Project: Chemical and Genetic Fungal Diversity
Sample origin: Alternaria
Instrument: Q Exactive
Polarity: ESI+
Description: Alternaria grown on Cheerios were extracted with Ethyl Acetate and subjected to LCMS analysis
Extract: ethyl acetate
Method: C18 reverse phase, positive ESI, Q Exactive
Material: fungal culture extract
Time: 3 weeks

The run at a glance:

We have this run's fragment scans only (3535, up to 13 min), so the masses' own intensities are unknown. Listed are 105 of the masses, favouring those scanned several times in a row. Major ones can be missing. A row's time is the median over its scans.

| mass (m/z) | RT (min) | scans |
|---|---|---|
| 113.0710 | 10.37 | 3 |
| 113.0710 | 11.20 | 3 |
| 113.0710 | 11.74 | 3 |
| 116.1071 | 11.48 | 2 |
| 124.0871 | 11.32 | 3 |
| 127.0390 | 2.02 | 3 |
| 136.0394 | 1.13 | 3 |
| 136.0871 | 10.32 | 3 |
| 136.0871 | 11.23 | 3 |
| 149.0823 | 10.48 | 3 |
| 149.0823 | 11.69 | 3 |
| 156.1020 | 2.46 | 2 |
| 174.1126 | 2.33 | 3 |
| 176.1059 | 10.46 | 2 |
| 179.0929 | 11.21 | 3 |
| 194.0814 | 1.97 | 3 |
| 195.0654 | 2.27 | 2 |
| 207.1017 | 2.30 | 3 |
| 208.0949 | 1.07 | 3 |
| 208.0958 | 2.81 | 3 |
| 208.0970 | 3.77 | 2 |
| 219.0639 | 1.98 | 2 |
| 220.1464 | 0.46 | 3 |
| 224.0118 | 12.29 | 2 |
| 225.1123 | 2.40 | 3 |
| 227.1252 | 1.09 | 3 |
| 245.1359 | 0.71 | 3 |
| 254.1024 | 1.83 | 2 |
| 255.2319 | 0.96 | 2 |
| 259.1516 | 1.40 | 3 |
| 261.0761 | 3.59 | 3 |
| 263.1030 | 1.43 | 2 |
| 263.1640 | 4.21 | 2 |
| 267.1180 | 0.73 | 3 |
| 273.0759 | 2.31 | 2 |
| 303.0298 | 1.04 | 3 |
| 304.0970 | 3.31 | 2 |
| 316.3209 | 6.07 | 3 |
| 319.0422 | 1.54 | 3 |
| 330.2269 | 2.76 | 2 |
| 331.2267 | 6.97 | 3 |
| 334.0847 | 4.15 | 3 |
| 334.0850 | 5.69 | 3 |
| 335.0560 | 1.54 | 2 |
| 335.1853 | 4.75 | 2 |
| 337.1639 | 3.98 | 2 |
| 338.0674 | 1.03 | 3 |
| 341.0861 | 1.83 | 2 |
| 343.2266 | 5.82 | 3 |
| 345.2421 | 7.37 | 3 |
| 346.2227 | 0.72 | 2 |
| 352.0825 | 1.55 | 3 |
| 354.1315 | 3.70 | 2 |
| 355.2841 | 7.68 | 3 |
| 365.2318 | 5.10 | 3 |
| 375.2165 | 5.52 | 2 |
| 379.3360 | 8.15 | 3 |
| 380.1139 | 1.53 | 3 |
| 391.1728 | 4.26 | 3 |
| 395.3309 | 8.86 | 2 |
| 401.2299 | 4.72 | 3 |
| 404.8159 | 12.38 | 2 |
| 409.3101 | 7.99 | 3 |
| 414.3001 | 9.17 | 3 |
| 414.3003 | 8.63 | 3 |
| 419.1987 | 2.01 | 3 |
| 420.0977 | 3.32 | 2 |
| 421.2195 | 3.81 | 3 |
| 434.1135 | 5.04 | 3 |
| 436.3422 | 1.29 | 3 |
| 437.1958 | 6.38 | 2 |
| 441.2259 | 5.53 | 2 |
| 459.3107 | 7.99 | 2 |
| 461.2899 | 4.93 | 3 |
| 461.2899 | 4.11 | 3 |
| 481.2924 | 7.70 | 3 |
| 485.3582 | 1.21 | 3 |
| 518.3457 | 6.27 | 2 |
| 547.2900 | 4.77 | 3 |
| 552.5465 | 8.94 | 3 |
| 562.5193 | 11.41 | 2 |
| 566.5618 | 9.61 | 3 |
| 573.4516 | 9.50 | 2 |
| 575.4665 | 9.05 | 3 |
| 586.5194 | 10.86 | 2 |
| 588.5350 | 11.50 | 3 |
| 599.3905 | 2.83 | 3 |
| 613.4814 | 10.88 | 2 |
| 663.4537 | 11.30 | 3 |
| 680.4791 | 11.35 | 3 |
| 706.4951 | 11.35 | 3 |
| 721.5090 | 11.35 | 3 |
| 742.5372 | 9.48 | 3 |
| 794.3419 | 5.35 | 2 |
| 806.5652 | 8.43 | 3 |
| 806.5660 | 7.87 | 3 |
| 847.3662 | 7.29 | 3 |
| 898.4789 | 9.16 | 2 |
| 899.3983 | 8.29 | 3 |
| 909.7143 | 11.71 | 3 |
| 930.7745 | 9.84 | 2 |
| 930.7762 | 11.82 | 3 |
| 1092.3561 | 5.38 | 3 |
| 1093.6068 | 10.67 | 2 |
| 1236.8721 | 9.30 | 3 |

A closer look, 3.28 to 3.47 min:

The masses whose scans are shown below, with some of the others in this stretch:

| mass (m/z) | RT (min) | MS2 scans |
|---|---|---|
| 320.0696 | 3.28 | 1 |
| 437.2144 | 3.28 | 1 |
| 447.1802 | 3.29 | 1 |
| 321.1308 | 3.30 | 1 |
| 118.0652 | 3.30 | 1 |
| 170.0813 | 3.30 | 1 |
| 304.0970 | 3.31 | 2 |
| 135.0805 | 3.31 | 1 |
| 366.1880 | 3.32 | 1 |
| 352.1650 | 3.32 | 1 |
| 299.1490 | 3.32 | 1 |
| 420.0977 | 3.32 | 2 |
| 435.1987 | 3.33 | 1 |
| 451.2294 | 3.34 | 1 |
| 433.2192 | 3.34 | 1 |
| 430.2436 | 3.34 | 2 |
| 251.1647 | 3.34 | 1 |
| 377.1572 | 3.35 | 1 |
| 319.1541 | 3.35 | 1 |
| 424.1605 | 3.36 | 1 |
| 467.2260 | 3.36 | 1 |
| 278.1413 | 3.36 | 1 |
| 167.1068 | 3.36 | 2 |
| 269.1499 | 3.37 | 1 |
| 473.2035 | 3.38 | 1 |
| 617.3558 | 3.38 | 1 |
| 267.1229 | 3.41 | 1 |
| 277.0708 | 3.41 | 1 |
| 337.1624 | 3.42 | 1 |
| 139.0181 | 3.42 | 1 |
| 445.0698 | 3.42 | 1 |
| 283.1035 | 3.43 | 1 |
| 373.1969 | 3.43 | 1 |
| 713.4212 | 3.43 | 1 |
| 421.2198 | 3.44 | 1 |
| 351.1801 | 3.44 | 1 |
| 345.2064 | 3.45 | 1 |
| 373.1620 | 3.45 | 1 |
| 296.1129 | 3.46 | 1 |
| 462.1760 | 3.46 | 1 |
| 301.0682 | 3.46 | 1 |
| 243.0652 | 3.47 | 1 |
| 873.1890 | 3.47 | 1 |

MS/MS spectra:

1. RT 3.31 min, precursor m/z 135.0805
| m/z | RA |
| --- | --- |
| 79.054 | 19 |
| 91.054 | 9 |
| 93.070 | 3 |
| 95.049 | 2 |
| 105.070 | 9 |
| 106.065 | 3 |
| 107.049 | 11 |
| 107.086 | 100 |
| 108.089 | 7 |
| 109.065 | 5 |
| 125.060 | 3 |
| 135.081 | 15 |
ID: Ion formula C9H11O+; adduct and structure open.
Peaks:
- 135.081: precursor
- 109.065: C7H9O+ loss of C2H2
- 107.086: C8H11+ loss of CO
- 107.049: C7H7O+ loss of C2H4
- 105.070: C8H9+ loss of CH2O
- 91.054: C7H7+ loss of C2H4O
- 79.054: C6H7+ loss of C3H4O

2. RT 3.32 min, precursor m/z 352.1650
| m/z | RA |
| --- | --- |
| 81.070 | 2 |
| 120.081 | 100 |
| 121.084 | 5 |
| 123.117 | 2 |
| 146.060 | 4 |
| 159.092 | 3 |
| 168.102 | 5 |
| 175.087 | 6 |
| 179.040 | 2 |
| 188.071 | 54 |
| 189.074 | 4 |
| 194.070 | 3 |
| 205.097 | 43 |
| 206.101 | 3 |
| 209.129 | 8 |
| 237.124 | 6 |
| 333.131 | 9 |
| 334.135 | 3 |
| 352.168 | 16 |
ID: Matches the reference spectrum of H-phe-trp-oh. Formula C20H21N3O3, ion [M+H]+, structure NC(Cc1ccccc1)C(=O)NC(Cc1c[nH]c2ccccc12)C(=O)O.
Peaks:
- 352.168: precursor
- 205.097: C11H13N2O2+ (piece *NC(Cc1c[nH]c2ccccc12)C(=O)O)
- 188.071: C11H10NO2+ (piece *C(Cc1c[nH]c2ccccc12)C(=O)O)
- 175.087: C10H11N2O+ loss of C10H11NO2
- 159.092: C10H11N2+ tryptophan immonium
- 146.060: C9H8NO+
- 120.081: C8H10N+ phenylalanine immonium

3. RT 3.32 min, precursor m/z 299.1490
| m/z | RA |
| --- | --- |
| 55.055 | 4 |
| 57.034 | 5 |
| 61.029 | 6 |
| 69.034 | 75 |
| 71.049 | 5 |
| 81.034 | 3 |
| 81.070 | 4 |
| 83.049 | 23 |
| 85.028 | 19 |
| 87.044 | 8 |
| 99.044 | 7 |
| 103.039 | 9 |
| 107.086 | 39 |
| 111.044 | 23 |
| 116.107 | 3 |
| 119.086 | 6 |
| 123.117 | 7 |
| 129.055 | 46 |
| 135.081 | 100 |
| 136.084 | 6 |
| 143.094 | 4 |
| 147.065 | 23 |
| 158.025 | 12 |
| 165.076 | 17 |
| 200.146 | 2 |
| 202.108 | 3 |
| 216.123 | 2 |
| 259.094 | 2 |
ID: Likely formula C15H22O6 ([M+H]+, ion C15H23O6+).
Candidates for C15H22O6 [M+H]+, with the chance of each:
- Cc1ccc(C2OCC(O)C(C(O)C(O)CO)O2)cc1C, p=0.14
- Cc1ccc(C2OC(CO)C(O)C(C(O)CO)O2)cc1C, p=0.11
- Cc1ccc(C2OCC(O)C(C(O)C(O)CO)O2)c(C)c1, p=0.05
- something else, p=0.70
Peaks:
- 165.076: C6H13O5+ loss of C9H10O
- 147.065: C6H11O4+ loss of C9H12O2
- 135.081: C9H11O+ loss of C6H12O5
- 129.055: C6H9O3+ loss of C9H14O3
- 123.117: C9H15+ loss of C6H8O6
- 119.086: C9H11+ loss of C6H12O6
- 111.044: C6H7O2+ loss of C9H16O4
- 107.086: C8H11+ loss of C7H12O6
- 103.039: C4H7O3+ loss of C11H16O3
- 99.044: C5H7O2+
- 87.044: C4H7O2+
- 85.028: C4H5O2+
- 83.049: C5H7O+
- 71.049: C4H7O+
- 69.034: C4H5O+
- 61.029: C2H5O2+
- 57.034: C3H5O+

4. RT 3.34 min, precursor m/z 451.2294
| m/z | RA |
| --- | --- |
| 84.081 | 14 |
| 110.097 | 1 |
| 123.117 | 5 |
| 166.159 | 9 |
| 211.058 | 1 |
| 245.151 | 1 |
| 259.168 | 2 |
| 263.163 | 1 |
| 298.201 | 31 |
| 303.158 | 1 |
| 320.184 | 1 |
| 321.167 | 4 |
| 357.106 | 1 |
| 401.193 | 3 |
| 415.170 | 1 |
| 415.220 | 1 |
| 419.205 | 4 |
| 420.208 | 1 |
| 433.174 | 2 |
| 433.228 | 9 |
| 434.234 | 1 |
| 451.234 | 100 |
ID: Small ions: 166.159 C11H20N+, 123.117 C9H15+, 84.081 C5H10N+. Commonly read as 84.081 (lysine or pipecolate immonium), though other structures fit.

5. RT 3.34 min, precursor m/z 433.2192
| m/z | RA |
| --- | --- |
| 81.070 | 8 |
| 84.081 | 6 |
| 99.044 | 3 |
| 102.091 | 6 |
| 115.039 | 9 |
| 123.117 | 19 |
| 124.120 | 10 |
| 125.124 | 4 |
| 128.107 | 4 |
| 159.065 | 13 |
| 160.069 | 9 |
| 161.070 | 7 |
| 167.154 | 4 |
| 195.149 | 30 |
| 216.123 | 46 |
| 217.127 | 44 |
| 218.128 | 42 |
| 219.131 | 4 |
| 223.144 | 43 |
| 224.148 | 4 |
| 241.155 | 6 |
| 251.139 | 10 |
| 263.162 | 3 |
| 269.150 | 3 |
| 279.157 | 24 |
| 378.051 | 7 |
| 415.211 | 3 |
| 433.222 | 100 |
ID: Small ions: 167.154 C10H19N2+, 159.065 C7H11O4+, 128.107 C7H14NO+, 123.117 C9H15+, 115.039 C5H7O3+, 102.091 C5H12NO+, 99.044 C5H7O2+, 84.081 C5H10N+, 81.070 C6H9+.

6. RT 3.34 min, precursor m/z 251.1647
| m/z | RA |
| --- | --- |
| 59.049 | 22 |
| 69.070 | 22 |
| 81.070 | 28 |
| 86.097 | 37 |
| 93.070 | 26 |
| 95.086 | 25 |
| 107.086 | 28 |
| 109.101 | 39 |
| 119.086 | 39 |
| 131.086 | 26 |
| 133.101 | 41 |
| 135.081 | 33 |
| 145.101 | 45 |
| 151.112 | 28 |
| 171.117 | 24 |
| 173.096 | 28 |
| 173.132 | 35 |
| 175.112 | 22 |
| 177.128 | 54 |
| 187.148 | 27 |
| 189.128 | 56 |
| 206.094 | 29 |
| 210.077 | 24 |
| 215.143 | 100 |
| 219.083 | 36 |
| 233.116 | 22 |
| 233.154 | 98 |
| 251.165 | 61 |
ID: Precursor loses H2O to 233.154, 2 H2O to 215.143, CH2O2 + H2O to 187.148. Small ions: 173.132 C13H17+, 151.112 C10H15O+, 145.101 C11H13+, 135.081 C9H11O+, 133.101 C10H13+, 131.086 C10H11+, 119.086 C9H11+, 109.101 C8H13+, 107.086 C8H11+, 95.086 C7H11+, 93.070 C7H9+, 86.097 C5H12N+, 81.070 C6H9+, 69.070 C5H9+, 59.049 C3H7O+. Commonly read as 86.097 (leucine or isoleucine immonium), though other structures fit.

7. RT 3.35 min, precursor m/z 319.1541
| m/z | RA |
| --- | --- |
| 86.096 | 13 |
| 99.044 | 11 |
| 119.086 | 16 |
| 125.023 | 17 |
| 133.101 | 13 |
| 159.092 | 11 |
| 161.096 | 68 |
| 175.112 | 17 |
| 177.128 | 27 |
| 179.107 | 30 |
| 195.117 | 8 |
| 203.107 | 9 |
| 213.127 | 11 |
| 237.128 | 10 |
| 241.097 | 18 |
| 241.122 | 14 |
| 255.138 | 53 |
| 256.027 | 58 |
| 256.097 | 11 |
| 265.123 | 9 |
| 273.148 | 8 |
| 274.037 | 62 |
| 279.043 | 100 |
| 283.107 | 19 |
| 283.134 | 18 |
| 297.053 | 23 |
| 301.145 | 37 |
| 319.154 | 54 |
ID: Precursor loses 2 H2O to 283.134, CH2O2 + H2O to 255.138. Small ions: 159.092 C10H11N2+, 133.101 C10H13+, 125.023 C6H5O3+, 119.086 C9H11+, 99.044 C5H7O2+, 86.096 C5H12N+.

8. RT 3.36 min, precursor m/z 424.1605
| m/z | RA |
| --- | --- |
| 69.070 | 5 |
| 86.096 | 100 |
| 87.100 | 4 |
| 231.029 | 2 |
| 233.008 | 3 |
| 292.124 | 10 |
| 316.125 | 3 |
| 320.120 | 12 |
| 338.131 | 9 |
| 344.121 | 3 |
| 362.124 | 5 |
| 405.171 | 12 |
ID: Ion formula C20H26NO9+; adduct and structure open. This scan alone may not settle the call.
Peaks:
- 362.124: C18H20NO7+ loss of C2H6O2
- 69.070: C5H9+

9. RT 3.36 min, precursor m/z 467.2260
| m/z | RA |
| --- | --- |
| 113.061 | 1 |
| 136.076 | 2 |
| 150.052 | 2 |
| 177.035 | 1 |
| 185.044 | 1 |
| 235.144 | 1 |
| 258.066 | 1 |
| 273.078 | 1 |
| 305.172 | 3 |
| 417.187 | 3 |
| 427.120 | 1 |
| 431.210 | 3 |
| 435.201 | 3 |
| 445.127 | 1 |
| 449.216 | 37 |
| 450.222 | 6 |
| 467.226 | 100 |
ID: Likely formula C22H36O9 ([M+Na]+, ion C22H36NaO9+).
Peaks:
- 467.226: precursor
- 449.216: C22H34NaO8+ loss of H2O
- 305.172: C16H26NaO4+ loss of C6H10O5

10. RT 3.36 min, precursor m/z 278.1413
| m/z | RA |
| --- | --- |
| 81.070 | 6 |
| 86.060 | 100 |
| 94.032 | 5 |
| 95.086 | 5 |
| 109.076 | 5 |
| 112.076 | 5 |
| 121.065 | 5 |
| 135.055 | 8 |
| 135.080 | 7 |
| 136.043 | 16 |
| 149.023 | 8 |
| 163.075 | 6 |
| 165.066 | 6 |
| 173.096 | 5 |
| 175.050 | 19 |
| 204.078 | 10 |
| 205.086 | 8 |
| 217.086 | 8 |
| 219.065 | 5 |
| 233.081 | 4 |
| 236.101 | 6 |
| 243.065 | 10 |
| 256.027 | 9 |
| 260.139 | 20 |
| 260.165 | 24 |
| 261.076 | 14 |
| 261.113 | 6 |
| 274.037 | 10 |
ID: Small ions: 109.076 C6H9N2+, 86.060 C4H8NO+, 81.070 C6H9+.

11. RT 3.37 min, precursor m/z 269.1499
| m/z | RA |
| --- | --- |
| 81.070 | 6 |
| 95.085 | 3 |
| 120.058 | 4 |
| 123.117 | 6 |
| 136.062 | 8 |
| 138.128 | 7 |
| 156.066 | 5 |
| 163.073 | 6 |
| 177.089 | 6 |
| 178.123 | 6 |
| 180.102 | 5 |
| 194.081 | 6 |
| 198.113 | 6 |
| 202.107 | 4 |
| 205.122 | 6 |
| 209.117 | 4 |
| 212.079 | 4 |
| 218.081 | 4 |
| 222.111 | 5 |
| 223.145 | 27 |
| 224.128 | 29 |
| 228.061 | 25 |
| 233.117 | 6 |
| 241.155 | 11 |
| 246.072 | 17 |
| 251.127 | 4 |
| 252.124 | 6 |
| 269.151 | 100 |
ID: Tentative composition C13H21N2O4+. This scan alone may not settle the call.
Peaks:
- 269.151: precursor
- 241.155: C12H21N2O3+ loss of CO
- 224.128: C12H18NO3+ loss of CH3NO
- 223.145: C12H19N2O2+ loss of CH2O2
- 212.079: C9H12N2O4+•
- 209.117: C12H17O3+ loss of CH4N2O
- 202.107: C9H16NO4+ loss of C4H5N
- 198.113: C10H16NO3+ loss of C3H5NO
- 194.081: C10H12NO3+ loss of C3H9NO
- 180.102: C10H14NO2+ loss of C3H7NO2
- 178.123: C11H16NO+ loss of C2H5NO3
- 156.066: C7H10NO3+ loss of C6H11NO
- 138.128: C9H16N+ loss of C4H5NO4
- 123.117: C9H15+ loss of C4H6N2O4
- 120.058: C8H8O+•
- 95.085: C7H11+ loss of C6H10N2O4
- 81.070: C6H9+ loss of C7H12N2O4

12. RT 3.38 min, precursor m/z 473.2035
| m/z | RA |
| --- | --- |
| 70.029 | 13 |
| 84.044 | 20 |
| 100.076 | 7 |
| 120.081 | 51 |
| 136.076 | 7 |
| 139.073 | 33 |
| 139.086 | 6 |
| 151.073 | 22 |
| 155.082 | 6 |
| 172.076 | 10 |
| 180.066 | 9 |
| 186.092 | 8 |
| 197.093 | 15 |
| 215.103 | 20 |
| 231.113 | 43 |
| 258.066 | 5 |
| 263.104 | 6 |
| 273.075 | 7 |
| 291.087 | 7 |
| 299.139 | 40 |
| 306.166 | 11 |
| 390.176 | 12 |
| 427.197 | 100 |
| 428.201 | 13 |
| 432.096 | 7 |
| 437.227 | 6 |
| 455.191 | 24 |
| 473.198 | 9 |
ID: Likely formula C23H28N4O7 ([M+H]+, ion C23H29N4O7+).
Peaks:
- 473.198: precursor
- 427.197: C22H27N4O5+ loss of CH2O2
- 299.139: C17H19N2O3+ loss of C6H10N2O4
- 291.087: C15H15O6+ loss of C8H14N4O
- 273.075: C15H13O5+
- 231.113: C13H15N2O2+
- 215.103: C9H15N2O4+
- 197.093: C9H13N2O3+
- 186.092: C12H12NO+
- 180.066: C9H10NO3+
- 172.076: C11H10NO+
- 155.082: C7H11N2O2+
- 139.086: C7H11N2O+
- 136.076: C8H10NO+
- 120.081: C8H10N+
- 100.076: C5H10NO+
- 84.044: C4H6NO+
- 70.029: C3H4NO+

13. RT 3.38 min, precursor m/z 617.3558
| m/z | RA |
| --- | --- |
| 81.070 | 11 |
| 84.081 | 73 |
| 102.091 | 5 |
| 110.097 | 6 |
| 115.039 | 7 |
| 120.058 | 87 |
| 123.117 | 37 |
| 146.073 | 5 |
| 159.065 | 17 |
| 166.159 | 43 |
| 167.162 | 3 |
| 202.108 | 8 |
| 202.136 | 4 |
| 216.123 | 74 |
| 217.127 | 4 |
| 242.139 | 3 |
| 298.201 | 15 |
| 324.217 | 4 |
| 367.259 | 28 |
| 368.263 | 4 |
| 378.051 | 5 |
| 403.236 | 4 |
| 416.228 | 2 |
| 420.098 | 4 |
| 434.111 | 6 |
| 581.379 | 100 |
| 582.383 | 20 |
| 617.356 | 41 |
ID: Precursor loses HCl to 581.379. Small ions: 166.159 C11H20N+, 159.065 C7H11O4+, 123.117 C9H15+, 115.039 C5H7O3+, 110.097 C7H12N+, 102.091 C5H12NO+, 84.081 C5H10N+, 81.070 C6H9+. Commonly read as 84.081 (lysine or pipecolate immonium), though other structures fit.

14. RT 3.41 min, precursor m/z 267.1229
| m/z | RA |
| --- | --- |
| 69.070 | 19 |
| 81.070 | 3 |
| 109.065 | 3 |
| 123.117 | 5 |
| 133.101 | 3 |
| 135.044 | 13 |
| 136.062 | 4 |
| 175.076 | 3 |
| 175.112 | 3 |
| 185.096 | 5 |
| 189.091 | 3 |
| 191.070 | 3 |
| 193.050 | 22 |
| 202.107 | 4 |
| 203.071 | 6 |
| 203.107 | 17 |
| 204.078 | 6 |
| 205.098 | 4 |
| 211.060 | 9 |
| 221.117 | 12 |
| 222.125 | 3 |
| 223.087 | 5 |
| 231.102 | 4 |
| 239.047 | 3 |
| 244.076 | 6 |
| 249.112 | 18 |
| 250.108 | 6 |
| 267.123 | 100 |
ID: Ion formula C14H19O5+; adduct and structure open.
Peaks:
- 267.123: precursor
- 249.112: C14H17O4+ loss of H2O
- 231.102: C14H15O3+ loss of 2 H2O
- 222.125: C13H18O3+•
- 221.117: C13H17O3+ loss of CH2O2
- 211.060: C10H11O5+ loss of C4H8
- 204.078: C12H12O3+•
- 203.107: C13H15O2+ loss of CH2O2 + H2O
- 203.071: C12H11O3+
- 193.050: C10H9O4+ loss of C4H10O
- 191.070: C11H11O3+ loss of C3H8O2
- 189.091: C12H13O2+ loss of C2H6O3
- 185.096: C13H13O+
- 175.112: C12H15O+ loss of C2H4O4
- 175.076: C11H11O2+ loss of C3H8O3
- 135.044: C8H7O2+ loss of C6H12O3
- 133.101: C10H13+ loss of C4H6O5
- 123.117: C9H15+ loss of C5H4O5
- 109.065: C7H9O+ loss of C7H10O4
- 81.070: C6H9+ loss of C8H10O5
- 69.070: C5H9+ loss of C9H10O5

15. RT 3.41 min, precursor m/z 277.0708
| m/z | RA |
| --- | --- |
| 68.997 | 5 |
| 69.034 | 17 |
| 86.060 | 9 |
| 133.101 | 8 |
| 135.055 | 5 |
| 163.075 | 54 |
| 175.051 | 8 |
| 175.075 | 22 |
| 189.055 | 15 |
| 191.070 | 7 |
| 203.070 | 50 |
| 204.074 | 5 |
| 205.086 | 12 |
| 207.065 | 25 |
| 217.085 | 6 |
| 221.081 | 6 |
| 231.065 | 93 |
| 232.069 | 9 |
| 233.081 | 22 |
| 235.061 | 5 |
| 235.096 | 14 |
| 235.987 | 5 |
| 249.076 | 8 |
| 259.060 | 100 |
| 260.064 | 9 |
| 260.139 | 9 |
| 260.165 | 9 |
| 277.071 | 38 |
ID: Likely formula C14H12O6 ([M+H]+, ion C14H13O6+).
Peaks:
- 277.071: precursor
- 259.060: C14H11O5+ loss of H2O
- 249.076: C13H13O5+ loss of CO
- 235.061: C12H11O5+ loss of C2H2O
- 233.081: C13H13O4+ loss of CO2
- 231.065: C13H11O4+ loss of CH2O2
- 221.081: C12H13O4+ loss of C2O2
- 207.065: C11H11O4+ loss of C3H2O2
- 205.086: C12H13O3+ loss of C2O3
- 203.070: C12H11O3+ loss of C2H2O3
- 191.070: C11H11O3+ loss of C3H2O3
- 189.055: C11H9O3+ loss of C3H4O3
- 175.075: C11H11O2+ loss of C3H2O4
- 163.075: C10H11O2+ loss of C4H2O4
- 69.034: C4H5O+
- 68.997: C3HO2+

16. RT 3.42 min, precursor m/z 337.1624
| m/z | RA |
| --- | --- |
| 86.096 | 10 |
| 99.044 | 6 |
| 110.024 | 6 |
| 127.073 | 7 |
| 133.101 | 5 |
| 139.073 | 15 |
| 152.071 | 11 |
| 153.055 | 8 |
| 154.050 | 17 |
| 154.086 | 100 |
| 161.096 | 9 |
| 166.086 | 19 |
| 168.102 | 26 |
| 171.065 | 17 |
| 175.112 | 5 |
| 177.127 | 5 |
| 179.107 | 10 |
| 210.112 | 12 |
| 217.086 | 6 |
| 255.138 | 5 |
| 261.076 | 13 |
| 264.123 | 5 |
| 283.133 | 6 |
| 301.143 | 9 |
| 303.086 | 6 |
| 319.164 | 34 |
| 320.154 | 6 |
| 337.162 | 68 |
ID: Small ions: 171.065 C8H11O4+, 154.086 C8H12NO2+, 153.055 C8H9O3+, 152.071 C8H10NO2+, 110.024 C5H4NO2+, 99.044 C5H7O2+, 86.096 C5H12N+.

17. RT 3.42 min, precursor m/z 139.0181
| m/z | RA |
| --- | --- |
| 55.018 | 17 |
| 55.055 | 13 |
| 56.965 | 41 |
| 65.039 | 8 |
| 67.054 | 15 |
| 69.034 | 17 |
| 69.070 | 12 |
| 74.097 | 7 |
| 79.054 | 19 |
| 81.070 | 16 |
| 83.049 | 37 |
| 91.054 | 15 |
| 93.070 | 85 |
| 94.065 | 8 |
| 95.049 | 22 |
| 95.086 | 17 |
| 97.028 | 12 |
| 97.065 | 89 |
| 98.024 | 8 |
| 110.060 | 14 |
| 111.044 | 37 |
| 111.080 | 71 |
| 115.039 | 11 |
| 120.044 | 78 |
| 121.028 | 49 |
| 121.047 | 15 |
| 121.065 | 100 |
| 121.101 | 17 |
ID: Small ions: 65.039 C5H5+.

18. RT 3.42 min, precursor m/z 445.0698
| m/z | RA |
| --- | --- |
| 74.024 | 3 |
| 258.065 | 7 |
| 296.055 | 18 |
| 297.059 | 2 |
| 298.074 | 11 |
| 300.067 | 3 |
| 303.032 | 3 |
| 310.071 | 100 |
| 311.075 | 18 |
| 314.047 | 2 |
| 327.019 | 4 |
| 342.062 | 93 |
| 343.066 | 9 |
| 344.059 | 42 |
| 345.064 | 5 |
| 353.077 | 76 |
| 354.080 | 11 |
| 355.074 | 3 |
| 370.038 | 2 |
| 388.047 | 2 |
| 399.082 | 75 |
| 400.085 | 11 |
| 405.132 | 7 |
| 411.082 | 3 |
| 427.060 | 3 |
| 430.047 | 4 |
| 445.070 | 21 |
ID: Ranked ion formulas (unconfirmed): C20H17N2O8S+ 0.65. Top candidate: [M+H]+ of C20H16N2O8S. Under C20H17N2O8S+: peaks explained: 399.082 C19H15N2O8+, 353.077 C18H13N2O6+, 344.059 C17H14NO5S+, 310.071 C17H12NO5+, 296.055 C16H10NO5+.

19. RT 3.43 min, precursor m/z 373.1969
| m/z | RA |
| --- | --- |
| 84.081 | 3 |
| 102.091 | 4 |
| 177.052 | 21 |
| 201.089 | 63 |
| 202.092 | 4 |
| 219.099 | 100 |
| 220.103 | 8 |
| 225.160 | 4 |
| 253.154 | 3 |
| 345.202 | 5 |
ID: Ion formula C17H29N2O7+; adduct and structure open. This scan alone may not settle the call.

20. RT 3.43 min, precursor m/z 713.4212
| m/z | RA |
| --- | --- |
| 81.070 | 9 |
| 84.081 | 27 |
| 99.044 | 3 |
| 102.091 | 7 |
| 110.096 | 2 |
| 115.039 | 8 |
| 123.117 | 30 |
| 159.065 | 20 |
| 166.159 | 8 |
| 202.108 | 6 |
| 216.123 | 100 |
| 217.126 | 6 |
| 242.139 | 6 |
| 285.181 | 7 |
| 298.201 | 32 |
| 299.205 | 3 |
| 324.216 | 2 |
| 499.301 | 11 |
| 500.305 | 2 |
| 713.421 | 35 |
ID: Tentative composition C36H61N2O12+.
Peaks:
- 713.421: precursor
- 499.301: C25H43N2O8+
- 298.201: C16H28NO4+
- 285.181: C14H25N2O4+
- 242.139: C12H20NO4+
- 216.123: C10H18NO4+
- 202.108: C9H16NO4+
- 166.159: C11H20N+
- 159.065: C7H11O4+
- 123.117: C9H15+
- 115.039: C5H7O3+
- 102.091: C5H12NO+
- 84.081: C5H10N+
- 81.070: C6H9+

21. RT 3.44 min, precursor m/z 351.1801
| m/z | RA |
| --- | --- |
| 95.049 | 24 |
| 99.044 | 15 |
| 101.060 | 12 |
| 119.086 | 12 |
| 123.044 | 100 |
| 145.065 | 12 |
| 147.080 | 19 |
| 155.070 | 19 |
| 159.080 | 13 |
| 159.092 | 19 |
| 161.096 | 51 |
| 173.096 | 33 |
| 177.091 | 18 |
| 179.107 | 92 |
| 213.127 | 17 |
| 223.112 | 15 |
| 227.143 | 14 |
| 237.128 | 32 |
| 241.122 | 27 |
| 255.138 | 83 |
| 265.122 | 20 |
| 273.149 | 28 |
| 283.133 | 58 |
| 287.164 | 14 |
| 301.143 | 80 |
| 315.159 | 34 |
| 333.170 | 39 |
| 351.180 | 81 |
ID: Likely formula C19H26O6 ([M+H]+, ion C19H27O6+).
Peaks:
- 351.180: precursor
- 333.170: C19H25O5+ loss of H2O
- 315.159: C19H23O4+ loss of 2 H2O
- 301.143: C18H21O4+
- 287.164: C18H23O3+ loss of CH2O2 + H2O
- 283.133: C18H19O3+
- 273.149: C17H21O3+ loss of C2H6O3
- 265.122: C18H17O2+
- 255.138: C17H19O2+
- 241.122: C16H17O2+
- 237.128: C17H17O+
- 227.143: C16H19O+ loss of C3H8O5
- 223.112: C16H15O+
- 213.127: C15H17O+ loss of C4H10O5
- 179.107: C11H15O2+ loss of C8H12O4
- 177.091: C11H13O2+ loss of C8H14O4
- 173.096: C12H13O+ loss of C7H14O5
- 161.096: C11H13O+ loss of C8H14O5
- 159.080: C11H11O+ loss of C8H16O5
- 155.070: C8H11O3+ loss of C11H16O3
- 147.080: C10H11O+
- 145.065: C10H9O+
- 123.044: C7H7O2+
- 119.086: C9H11+
- 101.060: C5H9O2+
- 99.044: C5H7O2+
- 95.049: C6H7O+

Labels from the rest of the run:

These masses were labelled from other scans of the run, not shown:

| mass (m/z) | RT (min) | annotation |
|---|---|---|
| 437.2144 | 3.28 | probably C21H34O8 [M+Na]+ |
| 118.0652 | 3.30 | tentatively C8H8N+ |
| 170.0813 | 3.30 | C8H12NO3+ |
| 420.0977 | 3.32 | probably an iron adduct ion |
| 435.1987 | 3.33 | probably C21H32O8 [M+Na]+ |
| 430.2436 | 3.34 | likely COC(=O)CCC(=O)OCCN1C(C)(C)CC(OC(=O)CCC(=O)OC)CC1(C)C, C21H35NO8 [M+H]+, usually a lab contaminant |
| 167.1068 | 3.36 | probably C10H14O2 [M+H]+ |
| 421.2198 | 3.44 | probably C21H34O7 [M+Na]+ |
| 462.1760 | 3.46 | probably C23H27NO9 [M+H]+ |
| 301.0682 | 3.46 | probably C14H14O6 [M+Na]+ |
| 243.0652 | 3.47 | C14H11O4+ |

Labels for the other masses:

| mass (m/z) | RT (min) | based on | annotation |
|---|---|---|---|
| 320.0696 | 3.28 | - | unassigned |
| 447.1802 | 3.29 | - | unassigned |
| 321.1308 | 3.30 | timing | probably [M+Na]+ of the molecule that gives 299.1490 (C15H22O6) |
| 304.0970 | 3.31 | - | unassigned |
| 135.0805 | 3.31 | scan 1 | C9H11O+ |
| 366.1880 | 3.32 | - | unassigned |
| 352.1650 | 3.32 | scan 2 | putatively H-phe-trp-oh, C20H21N3O3 [M+H]+ |
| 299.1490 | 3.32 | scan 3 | probably C15H22O6 [M+H]+ |
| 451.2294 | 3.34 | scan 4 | unassigned |
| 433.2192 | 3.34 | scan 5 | unassigned |
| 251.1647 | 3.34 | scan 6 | unassigned |
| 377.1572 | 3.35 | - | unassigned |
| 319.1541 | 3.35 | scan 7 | unassigned |
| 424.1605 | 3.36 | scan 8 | probably C20H26NO9+ |
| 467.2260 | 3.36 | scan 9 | probably C22H36O9 [M+Na]+ |
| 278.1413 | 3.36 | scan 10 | unassigned |
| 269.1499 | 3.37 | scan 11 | tentatively C13H21N2O4+ |
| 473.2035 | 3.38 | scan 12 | probably C23H28N4O7 [M+H]+ |
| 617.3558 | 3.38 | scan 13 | unassigned |
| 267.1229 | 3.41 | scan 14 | C14H19O5+ |
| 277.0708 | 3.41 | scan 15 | probably C14H12O6 [M+H]+ |
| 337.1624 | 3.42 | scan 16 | unassigned |
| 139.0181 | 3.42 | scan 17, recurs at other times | unassigned (perhaps background, or a peak's tail) |
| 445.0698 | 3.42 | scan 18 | unassigned |
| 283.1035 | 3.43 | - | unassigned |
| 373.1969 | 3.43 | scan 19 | probably C17H29N2O7+ |
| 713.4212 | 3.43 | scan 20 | tentatively C36H61N2O12+ |
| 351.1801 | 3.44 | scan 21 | probably C19H26O6 [M+H]+ |
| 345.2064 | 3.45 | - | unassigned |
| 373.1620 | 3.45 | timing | probably [M+Na]+ of the molecule that gives 351.1801 (C19H26O6) |
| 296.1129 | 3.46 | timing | probably [M+NH4]+ of the molecule that gives 301.0682 (C14H14O6) |
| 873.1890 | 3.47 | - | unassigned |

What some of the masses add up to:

- At 3.32 min, 2 masses probably come from one molecule, C15H22O6: 299.1490 [M+H]+ and 321.1308 [M+Na]+.
- At 3.44 min, 2 masses probably come from one molecule, C19H26O6: 351.1801 [M+H]+ and 373.1620 [M+Na]+.
- At 3.46 min, 2 masses probably come from one molecule, C14H14O6: 301.0682 [M+Na]+ and 296.1129 [M+NH4]+.